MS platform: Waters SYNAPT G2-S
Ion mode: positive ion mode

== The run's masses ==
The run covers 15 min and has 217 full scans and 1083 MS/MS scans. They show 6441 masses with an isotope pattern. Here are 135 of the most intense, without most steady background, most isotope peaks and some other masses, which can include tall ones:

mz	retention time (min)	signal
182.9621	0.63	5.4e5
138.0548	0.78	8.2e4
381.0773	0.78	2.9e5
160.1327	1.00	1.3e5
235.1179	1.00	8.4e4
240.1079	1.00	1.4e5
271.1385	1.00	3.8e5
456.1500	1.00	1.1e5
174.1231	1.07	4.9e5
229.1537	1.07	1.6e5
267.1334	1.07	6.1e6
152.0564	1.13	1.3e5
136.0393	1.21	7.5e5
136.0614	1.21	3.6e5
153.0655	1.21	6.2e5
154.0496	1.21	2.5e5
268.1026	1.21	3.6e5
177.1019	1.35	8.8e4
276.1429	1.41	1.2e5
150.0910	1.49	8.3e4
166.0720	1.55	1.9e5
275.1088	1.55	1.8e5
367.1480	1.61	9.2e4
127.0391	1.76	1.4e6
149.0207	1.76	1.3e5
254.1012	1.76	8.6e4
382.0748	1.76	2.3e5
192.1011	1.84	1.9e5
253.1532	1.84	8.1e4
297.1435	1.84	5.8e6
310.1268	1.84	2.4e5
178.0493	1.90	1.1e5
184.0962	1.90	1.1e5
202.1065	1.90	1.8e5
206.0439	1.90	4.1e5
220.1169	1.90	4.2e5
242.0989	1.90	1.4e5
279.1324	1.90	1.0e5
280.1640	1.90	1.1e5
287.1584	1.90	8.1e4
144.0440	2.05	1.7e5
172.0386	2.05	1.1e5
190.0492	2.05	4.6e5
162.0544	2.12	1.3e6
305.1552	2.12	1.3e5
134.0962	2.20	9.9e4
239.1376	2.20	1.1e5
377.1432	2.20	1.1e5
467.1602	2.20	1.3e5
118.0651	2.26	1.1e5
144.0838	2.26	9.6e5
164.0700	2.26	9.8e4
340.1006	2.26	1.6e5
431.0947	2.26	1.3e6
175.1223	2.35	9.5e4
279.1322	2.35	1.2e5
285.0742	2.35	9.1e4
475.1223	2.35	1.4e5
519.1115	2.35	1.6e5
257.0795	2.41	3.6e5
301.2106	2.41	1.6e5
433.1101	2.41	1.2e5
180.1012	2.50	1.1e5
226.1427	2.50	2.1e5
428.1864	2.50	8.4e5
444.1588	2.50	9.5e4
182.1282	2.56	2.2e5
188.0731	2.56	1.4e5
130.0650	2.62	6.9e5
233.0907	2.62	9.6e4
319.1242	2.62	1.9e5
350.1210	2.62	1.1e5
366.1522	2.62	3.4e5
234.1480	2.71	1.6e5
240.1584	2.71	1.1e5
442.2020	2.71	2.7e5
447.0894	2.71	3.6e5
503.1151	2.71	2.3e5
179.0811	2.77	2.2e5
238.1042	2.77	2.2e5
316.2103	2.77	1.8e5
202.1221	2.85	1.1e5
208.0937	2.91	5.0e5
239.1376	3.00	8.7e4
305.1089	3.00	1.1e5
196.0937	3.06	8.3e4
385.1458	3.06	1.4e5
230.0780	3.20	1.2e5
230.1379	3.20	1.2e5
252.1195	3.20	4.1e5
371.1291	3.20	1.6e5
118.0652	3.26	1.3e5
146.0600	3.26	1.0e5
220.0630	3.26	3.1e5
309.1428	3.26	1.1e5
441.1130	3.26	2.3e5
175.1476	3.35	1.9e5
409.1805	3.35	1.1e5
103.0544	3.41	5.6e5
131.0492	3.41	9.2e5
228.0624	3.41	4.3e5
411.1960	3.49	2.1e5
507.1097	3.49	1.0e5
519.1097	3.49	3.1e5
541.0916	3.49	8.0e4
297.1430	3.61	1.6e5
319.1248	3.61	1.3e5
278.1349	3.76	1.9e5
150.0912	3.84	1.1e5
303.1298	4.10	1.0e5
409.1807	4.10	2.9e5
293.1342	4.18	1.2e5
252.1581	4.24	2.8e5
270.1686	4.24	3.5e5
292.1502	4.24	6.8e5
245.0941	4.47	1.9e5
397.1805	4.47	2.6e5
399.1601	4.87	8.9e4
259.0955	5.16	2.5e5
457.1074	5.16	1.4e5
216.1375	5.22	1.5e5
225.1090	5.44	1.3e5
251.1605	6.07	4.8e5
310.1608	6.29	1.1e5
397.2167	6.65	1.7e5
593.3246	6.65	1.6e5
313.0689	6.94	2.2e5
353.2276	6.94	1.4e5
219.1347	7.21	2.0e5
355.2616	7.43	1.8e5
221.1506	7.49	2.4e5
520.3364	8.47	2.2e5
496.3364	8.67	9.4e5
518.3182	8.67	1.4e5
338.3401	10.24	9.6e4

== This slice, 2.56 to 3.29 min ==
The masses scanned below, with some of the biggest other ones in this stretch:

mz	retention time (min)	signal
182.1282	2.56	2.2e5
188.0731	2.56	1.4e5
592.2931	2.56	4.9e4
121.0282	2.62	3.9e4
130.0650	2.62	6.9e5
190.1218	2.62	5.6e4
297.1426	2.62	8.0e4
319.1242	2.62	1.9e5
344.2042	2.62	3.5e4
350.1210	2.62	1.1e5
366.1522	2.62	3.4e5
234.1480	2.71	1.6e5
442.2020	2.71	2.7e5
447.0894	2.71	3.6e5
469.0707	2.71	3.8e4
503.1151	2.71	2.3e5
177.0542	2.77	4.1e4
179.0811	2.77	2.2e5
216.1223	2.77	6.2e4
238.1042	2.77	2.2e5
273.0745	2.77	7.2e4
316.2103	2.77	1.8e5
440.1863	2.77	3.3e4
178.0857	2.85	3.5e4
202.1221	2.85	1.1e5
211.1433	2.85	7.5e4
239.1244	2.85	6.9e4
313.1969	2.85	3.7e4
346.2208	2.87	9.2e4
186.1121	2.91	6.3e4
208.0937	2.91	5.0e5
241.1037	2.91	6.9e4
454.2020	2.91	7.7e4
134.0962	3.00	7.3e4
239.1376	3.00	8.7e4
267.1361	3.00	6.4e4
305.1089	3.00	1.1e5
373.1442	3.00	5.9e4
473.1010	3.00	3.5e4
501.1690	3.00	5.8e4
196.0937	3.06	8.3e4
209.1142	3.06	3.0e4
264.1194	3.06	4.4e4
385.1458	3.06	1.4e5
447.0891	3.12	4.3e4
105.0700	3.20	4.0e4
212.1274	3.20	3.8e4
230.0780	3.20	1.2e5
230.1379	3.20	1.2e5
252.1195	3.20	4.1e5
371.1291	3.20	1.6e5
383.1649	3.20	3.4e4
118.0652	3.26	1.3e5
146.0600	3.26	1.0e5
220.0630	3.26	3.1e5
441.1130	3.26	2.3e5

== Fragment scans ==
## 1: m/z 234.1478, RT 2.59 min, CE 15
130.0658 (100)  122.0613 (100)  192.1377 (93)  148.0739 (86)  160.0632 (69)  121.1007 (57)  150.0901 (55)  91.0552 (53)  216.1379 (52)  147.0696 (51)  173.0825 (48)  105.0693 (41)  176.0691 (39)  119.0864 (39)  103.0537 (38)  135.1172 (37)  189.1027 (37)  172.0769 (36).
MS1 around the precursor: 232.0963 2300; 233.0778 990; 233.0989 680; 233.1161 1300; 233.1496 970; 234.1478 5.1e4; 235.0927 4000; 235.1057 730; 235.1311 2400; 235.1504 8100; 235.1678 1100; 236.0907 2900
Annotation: Composition C14H20NO2+; not identified further.
Annotated peaks:
- 216.1379 = C14H18NO+ (loss of H2O)
- 192.1377 = C12H18NO+ (loss of C2H2O)
- 176.0691 = C10H10NO2+ (loss of C4H10)
- 173.0825 = C11H11NO+•
- 150.0901 = C9H12NO+ (loss of C5H8O)
- 135.1172 = C10H15+ (loss of C4H5NO2)
- 130.0658 = C9H8N+
- 121.1007 = C9H13+
- 119.0864 = C9H11+
- 105.0693 = C8H9+
- 103.0537 = C8H7+
- 91.0552 = C7H7+

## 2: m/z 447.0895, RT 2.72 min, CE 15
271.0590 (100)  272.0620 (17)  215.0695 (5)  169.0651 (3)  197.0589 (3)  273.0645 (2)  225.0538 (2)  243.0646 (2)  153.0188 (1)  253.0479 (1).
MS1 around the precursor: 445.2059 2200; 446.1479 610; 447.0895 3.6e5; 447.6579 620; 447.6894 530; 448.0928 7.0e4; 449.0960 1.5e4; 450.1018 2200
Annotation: Likely formula C21H18O11 ([M+H]+, ion C21H19O11+). Class: Isoflavonoids.
Structure candidates for C21H18O11 [M+H]+, most likely first:
- O=C(O)C1OC(Oc2cc(O)c3c(=O)c(-c4ccc(O)cc4)coc3c2)C(O)C(O)C1O 16%
- none of these 84%
Annotated peaks:
- 271.0590 = C15H11O5+
- 215.0695 = C13H11O3+

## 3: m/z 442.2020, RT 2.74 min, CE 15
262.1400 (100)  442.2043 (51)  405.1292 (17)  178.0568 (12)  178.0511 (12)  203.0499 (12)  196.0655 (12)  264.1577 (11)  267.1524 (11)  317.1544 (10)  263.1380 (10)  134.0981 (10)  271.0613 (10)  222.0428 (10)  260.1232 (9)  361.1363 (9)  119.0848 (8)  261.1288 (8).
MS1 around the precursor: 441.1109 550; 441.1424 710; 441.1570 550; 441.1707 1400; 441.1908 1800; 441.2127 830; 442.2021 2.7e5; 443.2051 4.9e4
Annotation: Neutral losses: C6H12O6 to 262.1400. By mass alone: 119.0848 C9H11+.

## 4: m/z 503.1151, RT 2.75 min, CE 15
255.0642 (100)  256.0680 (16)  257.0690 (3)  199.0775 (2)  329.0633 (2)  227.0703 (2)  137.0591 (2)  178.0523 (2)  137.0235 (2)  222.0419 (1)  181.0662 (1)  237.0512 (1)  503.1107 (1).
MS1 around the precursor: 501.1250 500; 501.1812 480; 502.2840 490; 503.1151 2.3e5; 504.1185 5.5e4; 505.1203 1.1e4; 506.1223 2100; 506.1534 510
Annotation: Malonyldaidzin, C24H22O12, [M+H]+, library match (level 2). SMILES O=C(O)CC(=O)OCC1OC(Oc2ccc3c(=O)c(-c4ccc(O)cc4)coc3c2)C(O)C(O)C1O Regioisomers cannot be ruled out by MS2. (Phenylpropanoids and polyketides / Isoflavonoids).
Annotated peaks:
- 255.0642 = C15H11O4+
- 137.0235 = C7H5O3+

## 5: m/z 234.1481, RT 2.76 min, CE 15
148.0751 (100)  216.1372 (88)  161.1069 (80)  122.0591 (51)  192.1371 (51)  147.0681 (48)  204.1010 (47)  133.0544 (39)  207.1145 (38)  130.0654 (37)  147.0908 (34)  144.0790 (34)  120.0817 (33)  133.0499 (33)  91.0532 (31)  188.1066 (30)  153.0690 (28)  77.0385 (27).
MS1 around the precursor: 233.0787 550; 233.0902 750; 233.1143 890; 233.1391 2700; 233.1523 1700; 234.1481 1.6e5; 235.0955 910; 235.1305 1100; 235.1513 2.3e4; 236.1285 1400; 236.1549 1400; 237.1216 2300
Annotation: Tentative composition C14H20NO2+.
Annotated peaks:
- 216.1372 = C14H18NO+ (loss of H2O)
- 204.1010 = C12H14NO2+ (loss of C2H6)
- 192.1371 = C12H18NO+ (loss of C2H2O)
- 188.1066 = C12H14NO+ (loss of C2H6O)
- 153.0690 = C12H9+
- 148.0751 = C9H10NO+ (loss of C5H10O)
- 147.0681 = C9H9NO+•
- 130.0654 = C9H8N+
- 122.0591 = C7H8NO+
- 120.0817 = C8H10N+
- 91.0532 = C7H7+
- 77.0385 = C6H5+

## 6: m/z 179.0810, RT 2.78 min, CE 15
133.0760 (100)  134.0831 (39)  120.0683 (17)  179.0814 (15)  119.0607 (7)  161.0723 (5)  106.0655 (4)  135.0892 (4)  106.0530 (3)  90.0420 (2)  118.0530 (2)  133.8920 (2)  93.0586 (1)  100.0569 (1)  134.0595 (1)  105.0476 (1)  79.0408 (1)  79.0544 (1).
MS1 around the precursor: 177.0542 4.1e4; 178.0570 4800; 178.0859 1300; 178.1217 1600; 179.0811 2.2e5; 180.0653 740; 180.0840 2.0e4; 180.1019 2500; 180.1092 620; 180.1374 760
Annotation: Composition C9H11N2O2+; not identified further.
Annotated peaks:
- 179.0814 = C9H11N2O2+ precursor
- 134.0831 = C8H10N2+•
- 133.0760 = C8H9N2+ (loss of CH2O2)
- 120.0683 = C7H8N2+•
- 119.0607 = C7H7N2+ (loss of C2H4O2)
- 106.0655 = C7H8N+ (loss of C2H3NO2)

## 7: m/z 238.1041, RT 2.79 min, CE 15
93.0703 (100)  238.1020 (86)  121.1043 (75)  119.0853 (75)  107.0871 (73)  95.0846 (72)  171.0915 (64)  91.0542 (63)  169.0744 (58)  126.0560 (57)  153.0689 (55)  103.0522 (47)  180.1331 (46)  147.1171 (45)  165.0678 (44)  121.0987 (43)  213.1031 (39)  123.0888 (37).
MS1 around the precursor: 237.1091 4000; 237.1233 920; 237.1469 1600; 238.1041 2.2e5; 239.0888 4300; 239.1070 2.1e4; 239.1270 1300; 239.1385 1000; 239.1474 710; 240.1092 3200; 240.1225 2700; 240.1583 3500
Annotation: By mass alone: 126.0560 C6H8NO2+, 93.0703 C7H9+.

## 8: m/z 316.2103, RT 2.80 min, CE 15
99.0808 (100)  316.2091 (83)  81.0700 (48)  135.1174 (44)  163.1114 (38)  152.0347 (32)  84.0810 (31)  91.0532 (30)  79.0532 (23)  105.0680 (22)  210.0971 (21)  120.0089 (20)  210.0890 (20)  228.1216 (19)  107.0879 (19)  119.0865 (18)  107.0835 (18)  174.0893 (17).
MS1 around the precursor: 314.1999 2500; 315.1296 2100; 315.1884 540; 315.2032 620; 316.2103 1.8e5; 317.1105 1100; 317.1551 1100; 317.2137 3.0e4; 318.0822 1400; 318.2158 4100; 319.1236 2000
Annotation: Tentative composition C16H30NO5+. The call may need more than this one scan.
Annotated peaks:
- 316.2091 = C16H30NO5+ precursor
- 228.1216 = C11H18NO4+ (loss of C5H12O)
- 163.1114 = C11H15O+
- 152.0347 = C7H6NO3+
- 135.1174 = C10H15+
- 119.0865 = C9H11+
- 99.0808 = C6H11O+
- 91.0532 = C7H7+
- 84.0810 = C5H10N+
- 81.0700 = C6H9+
- 79.0532 = C6H7+

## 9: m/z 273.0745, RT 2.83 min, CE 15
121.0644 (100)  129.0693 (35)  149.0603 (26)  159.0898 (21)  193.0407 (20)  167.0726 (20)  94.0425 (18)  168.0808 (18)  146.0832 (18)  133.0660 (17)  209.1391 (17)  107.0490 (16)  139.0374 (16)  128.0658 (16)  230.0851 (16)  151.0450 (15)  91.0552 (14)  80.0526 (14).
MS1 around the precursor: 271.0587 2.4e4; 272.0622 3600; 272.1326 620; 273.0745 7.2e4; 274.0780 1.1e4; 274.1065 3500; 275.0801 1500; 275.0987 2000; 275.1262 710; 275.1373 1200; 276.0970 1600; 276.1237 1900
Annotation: Tentative composition C15H13O5+.

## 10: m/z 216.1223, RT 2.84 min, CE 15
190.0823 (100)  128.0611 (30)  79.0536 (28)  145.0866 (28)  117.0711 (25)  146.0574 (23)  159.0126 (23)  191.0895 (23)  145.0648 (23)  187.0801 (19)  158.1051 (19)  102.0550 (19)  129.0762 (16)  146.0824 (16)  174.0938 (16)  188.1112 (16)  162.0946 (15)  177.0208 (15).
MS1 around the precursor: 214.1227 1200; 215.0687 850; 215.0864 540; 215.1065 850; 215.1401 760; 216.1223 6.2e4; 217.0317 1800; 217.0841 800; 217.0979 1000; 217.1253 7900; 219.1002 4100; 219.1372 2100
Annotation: By mass alone: 102.0550 C4H8NO2+, 79.0536 C6H7+.

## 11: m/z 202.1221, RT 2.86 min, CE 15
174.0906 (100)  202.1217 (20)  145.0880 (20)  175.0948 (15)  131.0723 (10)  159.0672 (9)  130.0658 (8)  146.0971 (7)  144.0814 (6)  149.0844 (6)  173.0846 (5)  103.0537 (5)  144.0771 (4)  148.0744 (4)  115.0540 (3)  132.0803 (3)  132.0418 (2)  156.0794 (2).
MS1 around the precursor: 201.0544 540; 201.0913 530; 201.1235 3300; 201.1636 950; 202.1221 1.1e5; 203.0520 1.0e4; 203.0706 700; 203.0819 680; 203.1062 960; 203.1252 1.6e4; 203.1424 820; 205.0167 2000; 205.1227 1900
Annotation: Likely formula C13H15NO ([M+H]+, ion C13H16NO+).
Structure candidates for C13H15NO [M+H]+, most likely first:
- 6-ethoxy-2,4-dimethylquinoline, CCOc1ccc2nc(C)cc(C)c2c1 38%
- none of these 62%
Annotated peaks:
- 202.1217 = C13H16NO+ precursor
- 174.0906 = C11H12NO+ (loss of C2H4)
- 146.0971 = C10H12N+ (loss of C3H4O)
- 145.0880 = C10H11N+•
- 144.0814 = C10H10N+ (loss of C3H6O)
- 131.0723 = C9H9N+•
- 130.0658 = C9H8N+ (loss of C4H8O)
- 103.0537 = C8H7+ (loss of C5H9NO)

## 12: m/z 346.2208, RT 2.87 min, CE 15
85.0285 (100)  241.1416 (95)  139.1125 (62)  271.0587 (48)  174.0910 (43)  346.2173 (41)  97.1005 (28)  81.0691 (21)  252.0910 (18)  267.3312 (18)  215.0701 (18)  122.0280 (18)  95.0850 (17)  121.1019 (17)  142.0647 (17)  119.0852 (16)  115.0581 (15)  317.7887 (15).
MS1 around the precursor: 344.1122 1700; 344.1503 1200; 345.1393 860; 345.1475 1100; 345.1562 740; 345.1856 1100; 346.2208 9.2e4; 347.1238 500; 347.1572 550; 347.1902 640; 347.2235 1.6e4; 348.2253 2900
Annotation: Lipid: CAR 10:1;O2 (C17H31NO6, [M+H]+). The places of the oxygens and of any double bond are not determined.
Annotated peaks:
- 241.1416 = C13H21O4+
- 174.0910 = C11H12NO+
- 142.0647 = C10H8N+
- 139.1125 = C9H15O+
- 121.1019 = C9H13+
- 119.0852 = C9H11+
- 97.1005 = C7H13+
- 95.0850 = C7H11+
- 85.0285 = C4H5O2+
- 81.0691 = C6H9+

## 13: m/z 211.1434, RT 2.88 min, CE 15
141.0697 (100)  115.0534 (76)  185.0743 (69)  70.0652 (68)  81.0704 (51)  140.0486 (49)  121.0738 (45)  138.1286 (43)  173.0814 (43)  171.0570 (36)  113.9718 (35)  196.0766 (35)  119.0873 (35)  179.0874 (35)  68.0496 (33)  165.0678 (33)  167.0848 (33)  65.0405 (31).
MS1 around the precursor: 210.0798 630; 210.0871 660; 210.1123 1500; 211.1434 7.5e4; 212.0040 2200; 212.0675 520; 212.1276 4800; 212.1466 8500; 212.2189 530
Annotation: Tentative composition C11H19N2O2+. The call may need more than this one scan. Much of the strong signal is not assigned to this ion.

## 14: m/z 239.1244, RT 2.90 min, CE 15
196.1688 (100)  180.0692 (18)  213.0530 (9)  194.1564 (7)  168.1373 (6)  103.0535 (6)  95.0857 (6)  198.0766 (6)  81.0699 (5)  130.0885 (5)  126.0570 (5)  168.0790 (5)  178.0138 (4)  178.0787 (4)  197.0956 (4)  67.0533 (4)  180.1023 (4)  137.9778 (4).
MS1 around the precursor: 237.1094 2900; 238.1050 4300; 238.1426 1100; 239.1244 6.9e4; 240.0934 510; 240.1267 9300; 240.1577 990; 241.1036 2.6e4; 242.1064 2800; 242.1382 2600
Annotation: Tentative composition C11H20NaO4+. The call may need more than this one scan. Much of the strong signal is not assigned to this ion.

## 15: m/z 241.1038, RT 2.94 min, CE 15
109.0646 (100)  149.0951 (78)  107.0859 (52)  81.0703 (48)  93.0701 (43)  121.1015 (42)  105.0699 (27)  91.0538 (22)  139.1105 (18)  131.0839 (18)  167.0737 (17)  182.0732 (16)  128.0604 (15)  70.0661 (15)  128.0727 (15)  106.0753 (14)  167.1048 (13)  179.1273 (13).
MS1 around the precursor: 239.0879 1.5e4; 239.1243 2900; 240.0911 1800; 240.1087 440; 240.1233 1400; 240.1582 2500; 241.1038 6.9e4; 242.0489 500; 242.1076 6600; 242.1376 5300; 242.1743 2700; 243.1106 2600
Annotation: Neutral losses: C2H2O3 to 167.1048. By mass alone: 105.0699 C8H9+, 91.0538 C7H7+, 81.0703 C6H9+. Possible markers: 91.0538 (benzyl or tropylium).

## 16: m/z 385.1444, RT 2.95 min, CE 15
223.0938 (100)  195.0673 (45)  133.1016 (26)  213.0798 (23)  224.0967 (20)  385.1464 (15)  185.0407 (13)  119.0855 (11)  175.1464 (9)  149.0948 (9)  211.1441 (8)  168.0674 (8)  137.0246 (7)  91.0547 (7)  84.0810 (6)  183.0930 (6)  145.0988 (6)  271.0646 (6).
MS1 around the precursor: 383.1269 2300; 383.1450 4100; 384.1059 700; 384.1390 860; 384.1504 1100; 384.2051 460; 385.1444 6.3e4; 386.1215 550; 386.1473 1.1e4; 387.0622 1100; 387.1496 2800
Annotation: Neutral losses: C6H10O5 to 223.0938. By mass alone: 133.1016 C10H13+, 119.0855 C9H11+, 91.0547 C7H7+, 84.0810 C5H10N+.

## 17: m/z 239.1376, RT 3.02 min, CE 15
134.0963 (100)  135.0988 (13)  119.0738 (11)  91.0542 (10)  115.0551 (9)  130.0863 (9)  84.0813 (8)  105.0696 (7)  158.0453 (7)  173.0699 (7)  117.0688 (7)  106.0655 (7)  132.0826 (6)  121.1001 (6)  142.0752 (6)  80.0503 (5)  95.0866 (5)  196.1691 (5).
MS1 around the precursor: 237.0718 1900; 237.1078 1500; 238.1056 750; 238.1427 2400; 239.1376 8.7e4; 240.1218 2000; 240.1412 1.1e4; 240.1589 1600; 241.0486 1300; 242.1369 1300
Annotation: Likely formula C12H18N2O3 ([M+H]+, ion C12H19N2O3+). Class: Carboxylic acids and derivatives. This scan alone may not settle the call.
Structure candidates for C12H18N2O3 [M+H]+, most likely first:
- CC(=O)NC(CCCCn1cccc1)C(=O)O (in silico) 19%
- none of these 81%
Annotated peaks:
- 173.0699 = C10H9N2O+
- 134.0963 = C9H12N+
- 130.0863 = C6H12NO2+
- 121.1001 = C9H13+
- 119.0738 = C8H9N+•
- 117.0688 = C9H9+
- 115.0551 = C9H7+
- 106.0655 = C7H8N+
- 105.0696 = C8H9+
- 95.0866 = C7H11+
- 91.0542 = C7H7+
- 84.0813 = C5H10N+
- 80.0503 = C5H6N+

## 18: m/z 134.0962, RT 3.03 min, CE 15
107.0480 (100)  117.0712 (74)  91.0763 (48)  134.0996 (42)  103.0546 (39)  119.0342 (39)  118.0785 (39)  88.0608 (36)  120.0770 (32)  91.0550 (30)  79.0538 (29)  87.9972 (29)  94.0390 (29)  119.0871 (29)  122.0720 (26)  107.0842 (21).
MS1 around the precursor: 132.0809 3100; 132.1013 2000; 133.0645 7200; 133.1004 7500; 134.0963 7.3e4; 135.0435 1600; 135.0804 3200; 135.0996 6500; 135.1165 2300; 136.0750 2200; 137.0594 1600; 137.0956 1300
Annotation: Appears at about the same time as scan 17, whose fragments include this mass, so it may be a piece broken off in the ion source. Going by this scan only: Tentative composition C9H12N+.

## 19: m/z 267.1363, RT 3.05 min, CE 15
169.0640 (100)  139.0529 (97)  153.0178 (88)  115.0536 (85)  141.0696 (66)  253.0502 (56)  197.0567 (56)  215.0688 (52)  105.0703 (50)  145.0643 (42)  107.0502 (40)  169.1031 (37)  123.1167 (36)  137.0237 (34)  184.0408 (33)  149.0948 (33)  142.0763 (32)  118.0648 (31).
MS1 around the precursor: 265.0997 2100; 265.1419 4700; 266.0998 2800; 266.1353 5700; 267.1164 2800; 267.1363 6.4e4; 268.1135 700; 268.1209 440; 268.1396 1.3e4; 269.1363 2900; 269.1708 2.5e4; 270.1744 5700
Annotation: Tentative composition C18H19O2+. Much of the strong signal is not assigned to this ion.

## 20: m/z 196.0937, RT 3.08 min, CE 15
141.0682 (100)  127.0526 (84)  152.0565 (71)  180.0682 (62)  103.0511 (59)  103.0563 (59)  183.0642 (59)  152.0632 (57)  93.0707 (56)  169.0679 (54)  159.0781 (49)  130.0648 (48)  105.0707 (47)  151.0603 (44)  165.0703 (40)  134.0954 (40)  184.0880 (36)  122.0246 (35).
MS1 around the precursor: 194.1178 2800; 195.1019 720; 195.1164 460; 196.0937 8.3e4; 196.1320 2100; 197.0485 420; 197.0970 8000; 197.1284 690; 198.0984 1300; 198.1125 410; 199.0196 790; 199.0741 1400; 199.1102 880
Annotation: Unknown.

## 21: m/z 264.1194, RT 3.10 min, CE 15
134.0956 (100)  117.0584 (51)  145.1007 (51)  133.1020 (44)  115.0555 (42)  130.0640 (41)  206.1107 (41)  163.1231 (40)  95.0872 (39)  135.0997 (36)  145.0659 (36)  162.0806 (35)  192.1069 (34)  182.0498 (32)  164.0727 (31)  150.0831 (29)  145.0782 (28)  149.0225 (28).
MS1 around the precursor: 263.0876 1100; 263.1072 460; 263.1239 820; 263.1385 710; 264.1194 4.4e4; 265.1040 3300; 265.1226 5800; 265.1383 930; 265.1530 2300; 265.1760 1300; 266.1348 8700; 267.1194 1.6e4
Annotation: By mass alone: 133.1020 C10H13+.

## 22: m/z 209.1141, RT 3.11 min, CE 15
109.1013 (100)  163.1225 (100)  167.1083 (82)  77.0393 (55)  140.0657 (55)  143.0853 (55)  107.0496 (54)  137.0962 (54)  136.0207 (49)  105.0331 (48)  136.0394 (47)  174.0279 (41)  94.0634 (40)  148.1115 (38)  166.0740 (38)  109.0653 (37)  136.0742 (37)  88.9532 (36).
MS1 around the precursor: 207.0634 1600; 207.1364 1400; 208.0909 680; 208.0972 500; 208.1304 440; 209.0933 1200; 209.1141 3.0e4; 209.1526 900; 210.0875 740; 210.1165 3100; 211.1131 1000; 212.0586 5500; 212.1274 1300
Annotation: By mass alone: 163.1225 C10H15N2+, 109.1013 C8H13+.

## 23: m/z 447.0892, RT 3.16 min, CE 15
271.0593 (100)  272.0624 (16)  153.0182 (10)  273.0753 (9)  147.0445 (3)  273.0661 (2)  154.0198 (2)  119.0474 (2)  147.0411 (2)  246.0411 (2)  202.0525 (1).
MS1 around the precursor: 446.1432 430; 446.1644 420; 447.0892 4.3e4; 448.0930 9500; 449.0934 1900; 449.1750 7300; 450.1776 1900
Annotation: Likely formula C21H18O11 ([M+H]+, ion C21H19O11+). Class: Isoflavonoids.
Structure candidates for C21H18O11 [M+H]+, most likely first:
- O=C(O)C1OC(Oc2cc(O)c3c(=O)c(-c4ccc(O)cc4)coc3c2)C(O)C(O)C1O 16%
- none of these 84%
Annotated peaks:
- 273.0753 = C15H13O5+
- 271.0593 = C15H11O5+
- 153.0182 = C7H5O4+

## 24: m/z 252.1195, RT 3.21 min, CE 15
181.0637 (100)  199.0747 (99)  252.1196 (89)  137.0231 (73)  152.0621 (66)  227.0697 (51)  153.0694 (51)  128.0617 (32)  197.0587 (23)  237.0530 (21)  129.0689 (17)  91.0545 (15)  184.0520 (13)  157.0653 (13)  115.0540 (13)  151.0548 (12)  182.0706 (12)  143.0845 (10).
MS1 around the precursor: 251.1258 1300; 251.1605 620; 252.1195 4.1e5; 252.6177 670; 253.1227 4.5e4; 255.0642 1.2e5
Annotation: Unknown.

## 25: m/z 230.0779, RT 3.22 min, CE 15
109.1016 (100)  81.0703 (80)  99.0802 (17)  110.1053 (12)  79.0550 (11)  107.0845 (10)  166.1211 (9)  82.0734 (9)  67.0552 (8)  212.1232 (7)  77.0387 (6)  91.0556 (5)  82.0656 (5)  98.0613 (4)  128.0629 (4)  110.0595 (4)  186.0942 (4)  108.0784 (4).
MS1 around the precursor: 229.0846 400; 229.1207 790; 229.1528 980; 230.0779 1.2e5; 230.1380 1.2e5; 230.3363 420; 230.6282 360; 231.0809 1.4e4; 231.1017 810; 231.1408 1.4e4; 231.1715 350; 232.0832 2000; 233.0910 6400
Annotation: By mass alone: 82.0656 C5H8N+, 81.0703 C6H9+, 79.0550 C6H7+, 77.0387 C6H5+, 67.0552 C5H7+. The spectrum may be mixed.

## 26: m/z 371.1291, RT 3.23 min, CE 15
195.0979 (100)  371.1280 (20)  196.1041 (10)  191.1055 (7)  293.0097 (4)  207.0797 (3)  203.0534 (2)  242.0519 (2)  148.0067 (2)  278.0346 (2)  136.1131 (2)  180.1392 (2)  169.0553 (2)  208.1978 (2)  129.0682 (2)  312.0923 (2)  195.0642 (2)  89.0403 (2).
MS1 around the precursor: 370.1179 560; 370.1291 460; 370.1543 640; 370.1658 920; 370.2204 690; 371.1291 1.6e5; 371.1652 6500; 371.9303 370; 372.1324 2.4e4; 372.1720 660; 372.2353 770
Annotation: Tentative composition C15H24NaO9+.
Annotated peaks:
- 371.1280 = C15H24NaO9+ precursor
- 195.0979 = C9H16NaO3+
- 191.1055 = C12H15O2+

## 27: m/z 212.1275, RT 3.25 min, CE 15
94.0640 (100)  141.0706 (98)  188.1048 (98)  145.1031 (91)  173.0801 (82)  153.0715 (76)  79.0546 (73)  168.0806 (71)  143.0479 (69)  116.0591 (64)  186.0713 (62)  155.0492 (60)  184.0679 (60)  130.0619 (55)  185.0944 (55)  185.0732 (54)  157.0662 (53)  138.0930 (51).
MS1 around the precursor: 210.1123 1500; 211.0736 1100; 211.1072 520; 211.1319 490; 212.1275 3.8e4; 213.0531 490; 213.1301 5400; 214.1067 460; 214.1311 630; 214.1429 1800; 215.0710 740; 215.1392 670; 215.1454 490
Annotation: Tentative composition C11H18NO3+. Much of the strong signal is not assigned to this ion.

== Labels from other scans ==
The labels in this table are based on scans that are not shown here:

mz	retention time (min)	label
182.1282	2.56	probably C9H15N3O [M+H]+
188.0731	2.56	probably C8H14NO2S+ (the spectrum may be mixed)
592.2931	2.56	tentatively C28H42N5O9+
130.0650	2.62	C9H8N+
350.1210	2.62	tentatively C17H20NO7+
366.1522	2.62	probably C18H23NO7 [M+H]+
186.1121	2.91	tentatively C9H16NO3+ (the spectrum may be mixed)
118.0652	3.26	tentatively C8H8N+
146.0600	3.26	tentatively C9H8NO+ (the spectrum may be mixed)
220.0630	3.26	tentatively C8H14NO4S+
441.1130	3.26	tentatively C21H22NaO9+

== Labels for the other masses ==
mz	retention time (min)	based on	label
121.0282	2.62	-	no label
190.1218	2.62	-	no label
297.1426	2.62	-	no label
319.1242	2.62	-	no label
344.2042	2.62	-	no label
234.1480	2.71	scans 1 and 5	C14H20NO2+
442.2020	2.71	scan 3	no label
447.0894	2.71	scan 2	probably C21H18O11 [M+H]+
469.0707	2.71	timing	probably [M+Na]+ of the molecule that gives 447.0894 (C21H18O11)
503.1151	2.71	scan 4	putatively Malonyldaidzin or an isomer, C24H22O12 [M+H]+
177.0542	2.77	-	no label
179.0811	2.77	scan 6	C9H11N2O2+
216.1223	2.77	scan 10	no label
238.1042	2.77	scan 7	no label
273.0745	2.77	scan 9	tentatively C15H13O5+
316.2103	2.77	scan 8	tentatively C16H30NO5+
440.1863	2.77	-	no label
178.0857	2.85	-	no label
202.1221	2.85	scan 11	probably C13H15NO [M+H]+
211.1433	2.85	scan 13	tentatively C11H19N2O2+ (the spectrum may be mixed)
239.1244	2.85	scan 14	tentatively C11H20NaO4+ (the spectrum may be mixed)
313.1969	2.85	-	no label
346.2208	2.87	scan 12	CAR 10:1;O2, C17H31NO6 [M+H]+
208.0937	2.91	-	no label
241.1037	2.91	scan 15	no label
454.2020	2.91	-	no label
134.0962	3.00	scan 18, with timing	C9H12N+, probably an in-source fragment of the molecule that gives 239.1376 (C12H18N2O3)
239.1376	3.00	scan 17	probably C12H18N2O3 [M+H]+
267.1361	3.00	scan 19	tentatively C18H19O2+ (the spectrum may be mixed)
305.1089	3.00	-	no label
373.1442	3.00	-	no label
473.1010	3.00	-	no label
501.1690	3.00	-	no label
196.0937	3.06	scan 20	no label
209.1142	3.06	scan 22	no label
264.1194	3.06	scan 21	no label
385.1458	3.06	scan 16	no label
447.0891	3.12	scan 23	probably C21H18O11 [M+H]+
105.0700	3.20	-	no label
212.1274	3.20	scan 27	tentatively C11H18NO3+ (the spectrum may be mixed)
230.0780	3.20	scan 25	no label
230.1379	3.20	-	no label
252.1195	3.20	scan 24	no label
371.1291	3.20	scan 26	tentatively C15H24NaO9+
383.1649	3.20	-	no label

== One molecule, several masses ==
- At 2.71 min, 2 masses probably come from one molecule, C21H18O11: 447.0894 [M+H]+ and 469.0707 [M+Na]+.
- At 3.00 min, 2 masses probably come from one molecule, C12H18N2O3: 239.1376 [M+H]+ and 134.0962 fragment.